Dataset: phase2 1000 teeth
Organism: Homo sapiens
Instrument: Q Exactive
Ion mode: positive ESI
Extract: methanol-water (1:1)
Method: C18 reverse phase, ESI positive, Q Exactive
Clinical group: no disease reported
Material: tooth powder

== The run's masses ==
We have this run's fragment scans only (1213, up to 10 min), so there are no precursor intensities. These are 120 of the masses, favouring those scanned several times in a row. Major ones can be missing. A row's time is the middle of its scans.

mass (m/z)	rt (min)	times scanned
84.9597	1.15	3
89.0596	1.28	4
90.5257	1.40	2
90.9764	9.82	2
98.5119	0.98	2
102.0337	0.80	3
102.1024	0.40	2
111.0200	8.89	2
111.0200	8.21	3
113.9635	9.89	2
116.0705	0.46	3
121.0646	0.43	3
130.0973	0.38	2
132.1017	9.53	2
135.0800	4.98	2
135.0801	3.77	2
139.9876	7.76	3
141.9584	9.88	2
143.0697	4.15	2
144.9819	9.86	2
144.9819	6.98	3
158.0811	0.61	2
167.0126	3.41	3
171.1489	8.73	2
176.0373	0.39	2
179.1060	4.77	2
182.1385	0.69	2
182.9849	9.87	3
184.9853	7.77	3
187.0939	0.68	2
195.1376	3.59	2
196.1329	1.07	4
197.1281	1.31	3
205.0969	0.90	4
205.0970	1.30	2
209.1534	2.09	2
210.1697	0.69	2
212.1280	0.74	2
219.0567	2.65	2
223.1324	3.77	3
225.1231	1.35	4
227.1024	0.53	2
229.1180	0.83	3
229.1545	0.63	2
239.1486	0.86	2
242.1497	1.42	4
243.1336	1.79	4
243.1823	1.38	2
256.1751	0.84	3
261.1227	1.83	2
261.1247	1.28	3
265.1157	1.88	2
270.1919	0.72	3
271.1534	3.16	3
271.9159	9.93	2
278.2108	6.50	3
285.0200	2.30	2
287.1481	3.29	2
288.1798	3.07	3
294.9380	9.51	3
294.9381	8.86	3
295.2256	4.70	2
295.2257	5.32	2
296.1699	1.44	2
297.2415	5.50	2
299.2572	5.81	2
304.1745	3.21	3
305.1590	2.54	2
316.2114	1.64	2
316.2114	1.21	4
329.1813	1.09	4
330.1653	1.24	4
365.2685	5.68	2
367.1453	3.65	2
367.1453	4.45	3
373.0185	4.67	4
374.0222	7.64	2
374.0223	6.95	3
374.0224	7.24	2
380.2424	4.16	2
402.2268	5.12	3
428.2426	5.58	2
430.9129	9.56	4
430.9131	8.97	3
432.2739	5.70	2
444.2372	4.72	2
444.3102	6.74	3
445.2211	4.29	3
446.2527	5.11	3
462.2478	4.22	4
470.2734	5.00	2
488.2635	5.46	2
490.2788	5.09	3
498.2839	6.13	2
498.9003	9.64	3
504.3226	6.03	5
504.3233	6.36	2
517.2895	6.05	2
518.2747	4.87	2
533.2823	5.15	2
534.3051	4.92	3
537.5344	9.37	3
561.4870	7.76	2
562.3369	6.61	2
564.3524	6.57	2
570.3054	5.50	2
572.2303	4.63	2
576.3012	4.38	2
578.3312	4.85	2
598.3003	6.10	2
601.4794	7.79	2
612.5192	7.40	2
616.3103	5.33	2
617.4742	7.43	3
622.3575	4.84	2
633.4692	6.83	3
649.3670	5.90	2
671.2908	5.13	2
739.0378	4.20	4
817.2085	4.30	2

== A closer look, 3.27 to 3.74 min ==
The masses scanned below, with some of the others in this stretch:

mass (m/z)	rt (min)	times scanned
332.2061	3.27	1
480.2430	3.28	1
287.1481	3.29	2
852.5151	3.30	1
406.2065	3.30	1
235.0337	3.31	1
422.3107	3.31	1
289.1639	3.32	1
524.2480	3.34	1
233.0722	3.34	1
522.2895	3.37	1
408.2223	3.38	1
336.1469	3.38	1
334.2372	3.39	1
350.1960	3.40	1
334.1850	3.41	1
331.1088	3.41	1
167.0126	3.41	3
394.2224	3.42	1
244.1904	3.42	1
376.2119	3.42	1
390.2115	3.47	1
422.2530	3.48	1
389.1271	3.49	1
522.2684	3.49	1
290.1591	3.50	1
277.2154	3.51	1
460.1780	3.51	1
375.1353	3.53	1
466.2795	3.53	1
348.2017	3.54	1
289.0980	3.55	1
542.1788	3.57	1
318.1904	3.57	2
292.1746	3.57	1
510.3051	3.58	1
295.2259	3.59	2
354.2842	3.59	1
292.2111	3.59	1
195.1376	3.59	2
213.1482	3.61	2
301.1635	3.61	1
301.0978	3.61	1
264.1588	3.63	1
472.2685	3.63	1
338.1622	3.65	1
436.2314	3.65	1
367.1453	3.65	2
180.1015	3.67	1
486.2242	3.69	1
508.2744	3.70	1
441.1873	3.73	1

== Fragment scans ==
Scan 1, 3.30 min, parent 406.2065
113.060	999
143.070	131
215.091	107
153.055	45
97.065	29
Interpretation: C18H32NO9+; most likely C18H28O9 as [M+NH4]+. No structure assigned. Estimated probability 0.96.
Fragment ions: m/z 113.060 C6H9O2+ | m/z 143.070 C7H11O3+ | m/z 153.055 C8H9O3+ | m/z 215.091 C10H15O5+

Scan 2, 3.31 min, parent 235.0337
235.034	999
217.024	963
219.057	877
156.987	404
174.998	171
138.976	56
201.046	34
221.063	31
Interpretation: C12H12OPS+; most likely C12H11OPS as [M+H]+. No structure assigned. Estimated probability 0.99.
Possible structures for C12H11OPS [M+H]+ (probability): OP(=S)(c1ccccc1)c1ccccc1: 0.41 | OP1(S)(c2ccccc2)c2ccccc21 (in silico): 0.03 | not listed: 0.56
Fragment ions: m/z 156.987 C6H6OPS+ loss of C6H6 | m/z 235.034 C12H12OPS+ precursor

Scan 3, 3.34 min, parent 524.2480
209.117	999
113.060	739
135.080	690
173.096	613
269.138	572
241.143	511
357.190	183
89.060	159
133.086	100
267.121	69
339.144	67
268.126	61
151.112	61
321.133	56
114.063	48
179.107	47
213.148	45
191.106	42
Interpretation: C26H38NO10+; most likely C26H34O10 as [M+NH4]+. No structure assigned. Estimated probability 0.93.
Fragment ions: m/z 89.060 C4H9O2+ | m/z 113.060 C6H9O2+ | m/z 133.086 C6H13O3+ | m/z 135.080 C9H11O+ | m/z 151.112 C10H15O+ | m/z 173.096 C12H13O+ | m/z 179.107 C11H15O2+ | m/z 191.106 C12H15O2+ | m/z 209.117 C12H17O3+ | m/z 213.148 C12H21O3+ | m/z 241.143 C13H21O4+ | m/z 267.121 C14H19O5+ | m/z 269.138 C14H21O5+ | m/z 321.133 C17H21O6+ | m/z 339.144 C17H23O7+ | m/z 357.190 C18H29O7+

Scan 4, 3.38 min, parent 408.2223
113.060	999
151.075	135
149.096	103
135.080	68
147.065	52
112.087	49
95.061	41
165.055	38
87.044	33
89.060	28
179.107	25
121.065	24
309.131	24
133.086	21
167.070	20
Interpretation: Ion formula probably C18H34NO9+. This ion alone may not settle the call. Estimated probability 0.68.
Fragment ions: m/z 113.060 C6H9O2+ | m/z 135.080 C9H11O+ | m/z 147.065 C6H11O4+ | m/z 149.096 C10H13O+ | m/z 151.075 C9H11O2+

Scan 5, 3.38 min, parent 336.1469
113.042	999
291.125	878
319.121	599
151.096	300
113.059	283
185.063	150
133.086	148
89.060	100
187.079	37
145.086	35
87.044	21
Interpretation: Ion formula probably C14H26NO6S+. Estimated probability 0.84.
Fragment ions: m/z 89.060 C4H9O2+ | m/z 113.042 C6H9S+ | m/z 113.059 C6H9O2+ | m/z 133.086 C6H13O3+ | m/z 151.096 C6H15O4+ | m/z 185.063 C9H13O2S+ | m/z 291.125 C13H23O5S+ loss of CH3NO | m/z 319.121 C14H23O6S+ loss of NH3

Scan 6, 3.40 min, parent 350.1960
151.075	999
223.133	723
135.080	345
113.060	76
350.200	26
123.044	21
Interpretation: Ion formula probably C19H28NO5+. Estimated probability 0.79.
Fragment ions: m/z 113.060 C6H9O2+ | m/z 135.080 C9H11O+ | m/z 151.075 C9H11O2+ | m/z 223.133 C13H19O3+

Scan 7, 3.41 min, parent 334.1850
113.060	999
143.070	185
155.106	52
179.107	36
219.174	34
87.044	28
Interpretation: C15H28NO7+; most likely C15H24O7 as [M+NH4]+. No structure assigned. Estimated probability 0.98.
Possible structures for C15H24O7 [M+NH4]+ (probability): C=CC(=O)OCCOCCOCCOCCOC(=O)C(=C)C: 0.15 | not listed: 0.85
Fragment ions: m/z 113.060 C6H9O2+ | m/z 143.070 C7H11O3+ | m/z 155.106 C9H15O2+

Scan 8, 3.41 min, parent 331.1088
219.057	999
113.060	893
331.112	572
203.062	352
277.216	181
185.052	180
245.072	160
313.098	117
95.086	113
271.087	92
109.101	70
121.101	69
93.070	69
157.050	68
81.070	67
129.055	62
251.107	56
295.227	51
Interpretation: Precursor loses H2O to 313.098, C6H10O4 to 185.052. Candidate ion formulas, none certain: C18H20O4P+, score 0.84; C19H20ClO3+, score 0.11. Top candidate: [M+H]+ of C18H19O4P. Assuming C18H20O4P+: assigned ions: 313.098 C18H18O3P+, 121.101 C9H13+, 109.101 C8H13+, 95.086 C7H11+, 93.070 C7H9+, 81.070 C6H9+. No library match.

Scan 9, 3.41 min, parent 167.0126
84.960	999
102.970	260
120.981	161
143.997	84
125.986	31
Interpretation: Likely inorganic or metal-containing ion. Estimated probability 0.80.

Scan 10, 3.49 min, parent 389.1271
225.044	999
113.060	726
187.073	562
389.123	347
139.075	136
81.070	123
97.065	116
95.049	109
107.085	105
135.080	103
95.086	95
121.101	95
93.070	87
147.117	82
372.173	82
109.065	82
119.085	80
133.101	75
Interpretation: By mass alone: 147.117 C11H15+, 135.080 C9H11O+, 133.101 C10H13+, 121.101 C9H13+, 119.085 C9H11+, 113.060 C6H9O2+, 109.065 C7H9O+, 107.085 C8H11+, 97.065 C6H9O+, 95.086 C7H11+, 93.070 C7H9+, 81.070 C6H9+. No confident formula. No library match.

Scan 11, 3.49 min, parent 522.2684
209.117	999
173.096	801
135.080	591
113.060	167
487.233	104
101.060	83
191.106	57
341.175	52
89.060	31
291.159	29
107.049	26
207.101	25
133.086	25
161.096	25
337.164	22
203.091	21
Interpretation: Ion formula probably C27H40NO9+. Estimated probability 0.51.
Fragment ions: m/z 101.060 C5H9O2+ | m/z 113.060 C6H9O2+ | m/z 135.080 C9H11O+ | m/z 173.096 C12H13O+ | m/z 191.106 C12H15O2+ | m/z 209.117 C12H17O3+ | m/z 341.175 C21H25O4+ | m/z 487.233 C27H35O8+ loss of H2O + NH3

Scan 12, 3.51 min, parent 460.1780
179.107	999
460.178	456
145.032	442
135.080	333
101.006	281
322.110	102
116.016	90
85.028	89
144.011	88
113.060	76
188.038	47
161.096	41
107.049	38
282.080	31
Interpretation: Candidate ion formulas, none certain: C24H30NO6S+, score 0.86. Assuming C24H30NO6S+: fragments: 322.110 C16H20NO4S+, 188.038 C7H10NO3S+, 179.107 C11H15O2+, 161.096 C11H13O+, 145.032 C6H9O2S+, 144.011 C5H6NO2S+, 135.080 C9H11O+, 116.016 C4H6NOS+, 113.060 C6H9O2+, 101.006 C4H5OS+, 85.028 C4H5O2+. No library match.

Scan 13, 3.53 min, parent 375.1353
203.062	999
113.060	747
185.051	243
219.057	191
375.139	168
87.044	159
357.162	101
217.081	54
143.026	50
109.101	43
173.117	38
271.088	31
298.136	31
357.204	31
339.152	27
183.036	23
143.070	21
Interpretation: Candidate ion formulas, none certain: C20H24O5P+, score 0.62. Assuming C20H24O5P+: peaks explained: 113.060 C6H9O2+, 109.101 C8H13+, 87.044 C4H7O2+. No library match.

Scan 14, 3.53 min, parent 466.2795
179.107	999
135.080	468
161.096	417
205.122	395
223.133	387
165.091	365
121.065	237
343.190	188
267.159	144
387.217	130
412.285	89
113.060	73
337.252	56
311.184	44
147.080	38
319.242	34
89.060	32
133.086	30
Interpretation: [M+NH4]+ of C25H36O7; a weak lead is CC(C)(c1ccc(OCCOCCO)cc1)c1ccc(OCCOCCO)c(CCO)c1 or something close to it. Estimated probability 0.51.
Fragment ions: m/z 113.060 C6H9O2+ | m/z 121.065 C8H9O+ | m/z 135.080 C9H11O+ | m/z 161.096 C11H13O+ | m/z 165.091 C10H13O2+ | m/z 179.107 C11H15O2+ | m/z 205.122 C13H17O2+ | m/z 223.133 C13H19O3+ | m/z 267.159 C15H23O4+ | m/z 311.184 C17H27O5+ | m/z 337.252 C24H33O+ | m/z 387.217 C23H31O5+

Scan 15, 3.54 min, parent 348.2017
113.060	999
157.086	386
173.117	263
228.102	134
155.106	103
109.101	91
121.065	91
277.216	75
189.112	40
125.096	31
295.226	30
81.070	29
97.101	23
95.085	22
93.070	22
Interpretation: [M+NH4]+ of C16H26O7; best candidate, uncertain: Tetraethylene glycol dimethacrylate, C=C(C)C(=O)OCCOCCOCCOCCOC(=O)C(=C)C. Estimated probability 0.58.
Possible structures for C16H26O7 [M+NH4]+ (probability): Tetraethylene glycol dimethacrylate, C=C(C)C(=O)OCCOCCOCCOCCOC(=O)C(=C)C: 0.58 | not listed: 0.42
Fragment ions: m/z 109.101 C8H13+ | m/z 113.060 C6H9O2+ | m/z 121.065 C8H9O+ | m/z 155.106 C9H15O2+ | m/z 157.086 C8H13O3+ | m/z 173.117 C9H17O3+ | m/z 189.112 C9H17O4+

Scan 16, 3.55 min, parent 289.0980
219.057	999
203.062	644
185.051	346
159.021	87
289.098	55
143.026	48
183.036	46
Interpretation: Candidate ion formulas, none certain: C16H18O3P+, score 0.88. Top candidate: [M+H]+ of C16H17O3P. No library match.

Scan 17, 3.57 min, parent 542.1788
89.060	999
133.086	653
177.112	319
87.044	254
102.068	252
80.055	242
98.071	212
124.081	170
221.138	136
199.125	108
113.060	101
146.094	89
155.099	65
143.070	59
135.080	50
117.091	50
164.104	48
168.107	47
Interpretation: By mass alone: 143.070 C7H11O3+, 135.080 C9H11O+, 133.086 C6H13O3+, 113.060 C6H9O2+, 98.071 C4H8N3+, 89.060 C4H9O2+, 87.044 C4H7O2+. Commonly read as 133.086 (polyethylene glycol unit), 89.060 (polyethylene glycol unit), though other structures fit. No confident formula. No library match.

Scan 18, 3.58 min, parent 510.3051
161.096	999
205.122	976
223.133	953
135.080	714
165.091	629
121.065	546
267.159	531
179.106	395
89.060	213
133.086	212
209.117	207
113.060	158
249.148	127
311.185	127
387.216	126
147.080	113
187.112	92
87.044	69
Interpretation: [M+NH4]+ of C27H40O8; a weak lead is CC(C)(c1ccc(OCCOCCOCCO)cc1)c1ccc(OCCOCCOCCO)cc1 or something close to it. Estimated probability 0.52.
Possible structures for C27H40O8 [M+NH4]+ (probability): CC(C)(c1ccc(OCCOCCOCCO)cc1)c1ccc(OCCOCCOCCO)cc1: 0.36 | not listed: 0.64
Fragment ions: m/z 87.044 C4H7O2+ | m/z 113.060 C6H9O2+ | m/z 121.065 C8H9O+ | m/z 135.080 C9H11O+ | m/z 147.080 C10H11O+ | m/z 161.096 C11H13O+ | m/z 165.091 C10H13O2+ | m/z 179.106 C11H15O2+ | m/z 187.112 C13H15O+ | m/z 205.122 C13H17O2+ | m/z 209.117 C12H17O3+ | m/z 223.133 C13H19O3+ | m/z 249.148 C15H21O3+ | m/z 267.159 C15H23O4+ | m/z 311.185 C17H27O5+

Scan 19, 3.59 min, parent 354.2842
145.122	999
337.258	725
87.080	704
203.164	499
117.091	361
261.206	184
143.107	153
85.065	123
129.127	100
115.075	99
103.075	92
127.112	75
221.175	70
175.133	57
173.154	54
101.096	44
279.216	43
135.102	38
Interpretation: C17H40NO6+; most likely C17H36O6 as [M+NH4]+. No structure assigned. Estimated probability 0.98. Class: Organooxygen compounds.
Possible structures for C17H36O6 [M+NH4]+ (probability): CCOCC(C)OCC(C)OCC(C)OCC(C)OCC(C)O: 0.10 | not listed: 0.90
Fragment ions: m/z 85.065 C5H9O+ | m/z 87.080 C5H11O+ | m/z 101.096 C6H13O+ | m/z 103.075 C5H11O2+ | m/z 115.075 C6H11O2+ | m/z 117.091 C6H13O2+ | m/z 127.112 C8H15O+ | m/z 129.127 C8H17O+ | m/z 143.107 C8H15O2+ | m/z 145.122 C8H17O2+ | m/z 173.154 C10H21O2+ | m/z 175.133 C9H19O3+ | m/z 221.175 C11H25O4+ | m/z 261.206 C14H29O4+ | m/z 279.216 C14H31O5+ loss of C3H9NO | m/z 337.258 C17H37O6+ loss of NH3

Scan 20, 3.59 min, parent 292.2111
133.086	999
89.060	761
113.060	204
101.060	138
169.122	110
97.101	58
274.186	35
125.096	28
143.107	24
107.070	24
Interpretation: Ion formula probably C14H30NO5+. Estimated probability 0.66.
Fragment ions: m/z 89.060 C4H9O2+ | m/z 97.101 C7H13+ | m/z 101.060 C5H9O2+ | m/z 113.060 C6H9O2+ | m/z 133.086 C6H13O3+

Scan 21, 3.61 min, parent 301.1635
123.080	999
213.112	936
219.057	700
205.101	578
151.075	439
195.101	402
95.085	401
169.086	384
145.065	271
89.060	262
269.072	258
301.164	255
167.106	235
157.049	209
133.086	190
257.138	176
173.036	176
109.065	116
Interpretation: By mass alone: 133.086 C6H13O3+, 123.080 C8H11O+, 109.065 C7H9O+, 95.085 C7H11+, 89.060 C4H9O2+. Commonly read as 133.086 (polyethylene glycol unit), 89.060 (polyethylene glycol unit), though other structures fit. No confident formula. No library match.

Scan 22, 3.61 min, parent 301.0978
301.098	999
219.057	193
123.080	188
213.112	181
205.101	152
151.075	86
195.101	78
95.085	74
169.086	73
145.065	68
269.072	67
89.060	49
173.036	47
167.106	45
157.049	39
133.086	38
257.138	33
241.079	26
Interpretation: Precursor loses CH4O to 269.072. By mass alone: 123.080 C8H11O+, 95.085 C7H11+, 89.060 C4H9O2+. Commonly read as 89.060 (polyethylene glycol unit), though other structures fit. No confident formula. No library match.

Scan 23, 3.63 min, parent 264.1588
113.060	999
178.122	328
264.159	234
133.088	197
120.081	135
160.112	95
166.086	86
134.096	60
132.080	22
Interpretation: Ion formula C15H22NO3+; adduct and structure open. Estimated probability 0.99.
Fragment ions: m/z 113.060 C6H9O2+ | m/z 120.081 C8H10N+ | m/z 134.096 C9H12N+ | m/z 160.112 C11H14N+ | m/z 166.086 C9H12NO2+ loss of C6H10O | m/z 178.122 C11H16NO+ loss of C4H6O2 | m/z 264.159 C15H22NO3+ precursor

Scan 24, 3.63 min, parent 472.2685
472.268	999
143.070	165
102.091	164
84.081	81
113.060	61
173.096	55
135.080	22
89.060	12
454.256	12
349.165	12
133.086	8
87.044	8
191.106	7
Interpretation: Ion formula C27H38NO6+; adduct and structure open. Estimated probability 1.00. Class: Benzene and substituted derivatives.
Fragment ions: m/z 84.081 C5H10N+ | m/z 87.044 C4H7O2+ | m/z 102.091 C5H12NO+ | m/z 113.060 C6H9O2+ | m/z 135.080 C9H11O+ | m/z 143.070 C7H11O3+ | m/z 173.096 C12H13O+ | m/z 191.106 C12H15O2+ | m/z 349.165 C19H25O6+ | m/z 454.256 C27H36NO5+ loss of H2O | m/z 472.268 C27H38NO6+ precursor

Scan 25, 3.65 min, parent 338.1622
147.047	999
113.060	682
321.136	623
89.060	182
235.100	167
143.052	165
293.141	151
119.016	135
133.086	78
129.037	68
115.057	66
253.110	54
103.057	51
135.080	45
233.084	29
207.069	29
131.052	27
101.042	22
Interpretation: Ion formula C14H28NO6S+; adduct and structure open. Estimated probability 0.92.
Fragment ions: m/z 89.060 C4H9O2+ | m/z 103.057 C5H11S+ | m/z 113.060 C6H9O2+ | m/z 115.057 C6H11S+ | m/z 119.016 C4H7O2S+ | m/z 129.037 C6H9OS+ | m/z 133.086 C6H13O3+ | m/z 135.080 C9H11O+ | m/z 143.052 C7H11OS+ | m/z 147.047 C6H11O2S+ | m/z 235.100 C10H19O4S+ | m/z 253.110 C10H21O5S+ loss of C4H7NO | m/z 293.141 C13H25O5S+ loss of CH3NO | m/z 321.136 C14H25O6S+ loss of NH3

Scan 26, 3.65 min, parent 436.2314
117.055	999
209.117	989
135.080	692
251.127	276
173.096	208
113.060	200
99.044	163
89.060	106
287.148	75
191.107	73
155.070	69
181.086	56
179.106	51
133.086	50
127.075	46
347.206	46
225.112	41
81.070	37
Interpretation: C23H34NO7+; most likely C23H30O7 as [M+NH4]+. No structure assigned. Estimated probability 0.96.
Possible structures for C23H30O7 [M+NH4]+ (probability): CC(=O)OCC(O)COc1ccc(C(C)(C)c2ccc(OCC(O)CO)cc2)cc1 (in silico): 0.20 | CC(=O)OC(CO)COc1ccc(C(C)(C)c2ccc(OCC(O)CO)cc2)cc1 (in silico): 0.04 | not listed: 0.76
Fragment ions: m/z 89.060 C4H9O2+ | m/z 99.044 C5H7O2+ | m/z 113.060 C6H9O2+ | m/z 117.055 C5H9O3+ | m/z 127.075 C7H11O2+ | m/z 133.086 C6H13O3+ | m/z 135.080 C9H11O+ | m/z 155.070 C8H11O3+ | m/z 173.096 C12H13O+ | m/z 179.106 C11H15O2+ | m/z 181.086 C10H13O3+ | m/z 191.107 C12H15O2+ | m/z 209.117 C12H17O3+ | m/z 225.112 C12H17O4+ | m/z 251.127 C14H19O4+ | m/z 287.148 C14H23O6+ | m/z 347.206 C17H31O7+ loss of C6H3N

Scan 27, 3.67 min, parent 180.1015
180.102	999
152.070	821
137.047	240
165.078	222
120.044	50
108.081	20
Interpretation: [M+H]+ of C10H13NO2; best candidate, uncertain: ethyl 4-(methylamino)benzoate, CCOC(=O)c1ccc(NC)cc1. Estimated probability 0.54.
Possible structures for C10H13NO2 [M+H]+ (probability): ethyl 4-(methylamino)benzoate, CCOC(=O)c1ccc(NC)cc1: 0.54 | not listed: 0.46
Fragment ions: m/z 120.044 C7H6NO+ loss of C3H8O | m/z 137.047 C7H7NO2+• | m/z 152.070 C8H10NO2+ loss of C2H4 | m/z 165.078 C9H11NO2+• | m/z 180.102 C10H14NO2+ precursor

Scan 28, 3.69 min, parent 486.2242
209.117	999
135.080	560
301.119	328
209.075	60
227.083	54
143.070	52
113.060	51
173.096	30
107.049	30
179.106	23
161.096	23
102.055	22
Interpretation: Ion formula probably C24H37ClNO7+. Estimated probability 0.54.
Fragment ions: m/z 113.060 C6H9O2+ | m/z 135.080 C9H11O+ | m/z 143.070 C7H11O3+ | m/z 209.117 C12H17O3+ | m/z 227.083 C12H16ClO2+ | m/z 301.119 C15H22ClO4+

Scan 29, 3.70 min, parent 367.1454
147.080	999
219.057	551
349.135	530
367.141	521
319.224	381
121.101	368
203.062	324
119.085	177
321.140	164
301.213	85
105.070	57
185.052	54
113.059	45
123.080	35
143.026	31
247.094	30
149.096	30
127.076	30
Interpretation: Precursor loses H2O to 349.135, CH2O2 to 321.140. By mass alone: 121.101 C9H13+, 119.085 C9H11+, 105.070 C8H9+. Candidate ion formulas, none certain: C23H24ClO2+, score 0.30; C22H24O3P+, score 0.12. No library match.

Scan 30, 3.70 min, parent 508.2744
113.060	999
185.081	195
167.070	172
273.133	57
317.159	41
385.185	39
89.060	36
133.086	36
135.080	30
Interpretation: C23H42NO11+; most likely C23H38O11 as [M+NH4]+. No structure assigned. Estimated probability 0.85.
Fragment ions: m/z 113.060 C6H9O2+ | m/z 167.070 C9H11O3+ | m/z 185.081 C9H13O4+ | m/z 273.133 C13H21O6+ | m/z 317.159 C15H25O7+

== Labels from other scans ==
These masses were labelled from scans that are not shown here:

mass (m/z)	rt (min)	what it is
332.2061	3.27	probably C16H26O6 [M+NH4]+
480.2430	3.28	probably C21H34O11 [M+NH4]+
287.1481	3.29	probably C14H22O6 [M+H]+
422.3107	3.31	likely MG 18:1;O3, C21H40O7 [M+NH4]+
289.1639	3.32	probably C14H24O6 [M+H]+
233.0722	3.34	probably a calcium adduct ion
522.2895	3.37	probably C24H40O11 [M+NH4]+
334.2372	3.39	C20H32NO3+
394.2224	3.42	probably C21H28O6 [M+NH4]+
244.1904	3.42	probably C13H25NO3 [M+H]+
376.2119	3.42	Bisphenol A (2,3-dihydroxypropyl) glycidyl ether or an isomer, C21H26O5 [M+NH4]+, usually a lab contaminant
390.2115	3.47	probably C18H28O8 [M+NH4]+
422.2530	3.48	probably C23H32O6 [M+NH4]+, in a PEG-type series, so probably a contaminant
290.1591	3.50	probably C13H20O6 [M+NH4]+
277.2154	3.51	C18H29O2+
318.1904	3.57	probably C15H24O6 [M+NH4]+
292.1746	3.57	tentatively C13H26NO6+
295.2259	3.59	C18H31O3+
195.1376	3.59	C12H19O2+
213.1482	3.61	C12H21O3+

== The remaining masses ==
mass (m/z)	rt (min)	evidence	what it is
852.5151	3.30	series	likely a PEG-type polymer or detergent, in a series with steps of C2H4O
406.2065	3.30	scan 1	probably C18H28O9 [M+NH4]+
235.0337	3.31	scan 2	probably C12H11OPS [M+H]+
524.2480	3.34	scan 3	probably C26H34O10 [M+NH4]+
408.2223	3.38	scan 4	tentatively C18H34NO9+
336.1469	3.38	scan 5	tentatively C14H26NO6S+
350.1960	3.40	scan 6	tentatively C19H28NO5+
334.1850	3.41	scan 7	probably C15H24O7 [M+NH4]+
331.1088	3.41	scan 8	unlabelled
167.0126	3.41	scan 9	probably an inorganic or metal-containing ion
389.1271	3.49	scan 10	unlabelled
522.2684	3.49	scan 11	tentatively C27H40NO9+
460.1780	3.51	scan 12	unlabelled
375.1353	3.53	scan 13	unlabelled
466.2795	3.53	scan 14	tentatively CC(C)(c1ccc(OCCOCCO)cc1)c1ccc(OCCOCCO)c(CCO)c1 or an isomer, C25H36O7 [M+NH4]+, though it lies in a PEG-type series
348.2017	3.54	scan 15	tentatively Tetraethylene glycol dimethacrylate, C16H26O7 [M+NH4]+, usually a lab contaminant
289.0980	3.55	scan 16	unlabelled
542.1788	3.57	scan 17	unlabelled
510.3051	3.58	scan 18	tentatively CC(C)(c1ccc(OCCOCCOCCO)cc1)c1ccc(OCCOCCOCCO)cc1 or an isomer, C27H40O8 [M+NH4]+, usually a lab contaminant
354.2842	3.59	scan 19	probably C17H36O6 [M+NH4]+
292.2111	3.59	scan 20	tentatively C14H30NO5+
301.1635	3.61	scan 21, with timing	probably [M+H]+ of the molecule that gives 318.1904 (C15H24O6)
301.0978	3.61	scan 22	unlabelled
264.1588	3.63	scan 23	C15H22NO3+
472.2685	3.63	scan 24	C27H38NO6+
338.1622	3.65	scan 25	C14H28NO6S+
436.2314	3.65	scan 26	probably C23H30O7 [M+NH4]+
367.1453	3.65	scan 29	unlabelled
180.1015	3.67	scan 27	tentatively ethyl 4-(methylamino)benzoate, C10H13NO2 [M+H]+
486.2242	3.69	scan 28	tentatively C24H37ClNO7+
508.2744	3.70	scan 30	probably C23H38O11 [M+NH4]+
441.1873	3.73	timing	probably [M+Na]+ of the molecule that gives 436.2314 (C23H30O7)

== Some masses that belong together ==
- At 3.57 min, 2 masses probably come from one molecule, C15H24O6: 318.1904 [M+NH4]+ and 301.1635 [M+H]+.
- At 3.65 min, 2 masses probably come from one molecule, C23H30O7: 436.2314 [M+NH4]+ and 441.1873 [M+Na]+.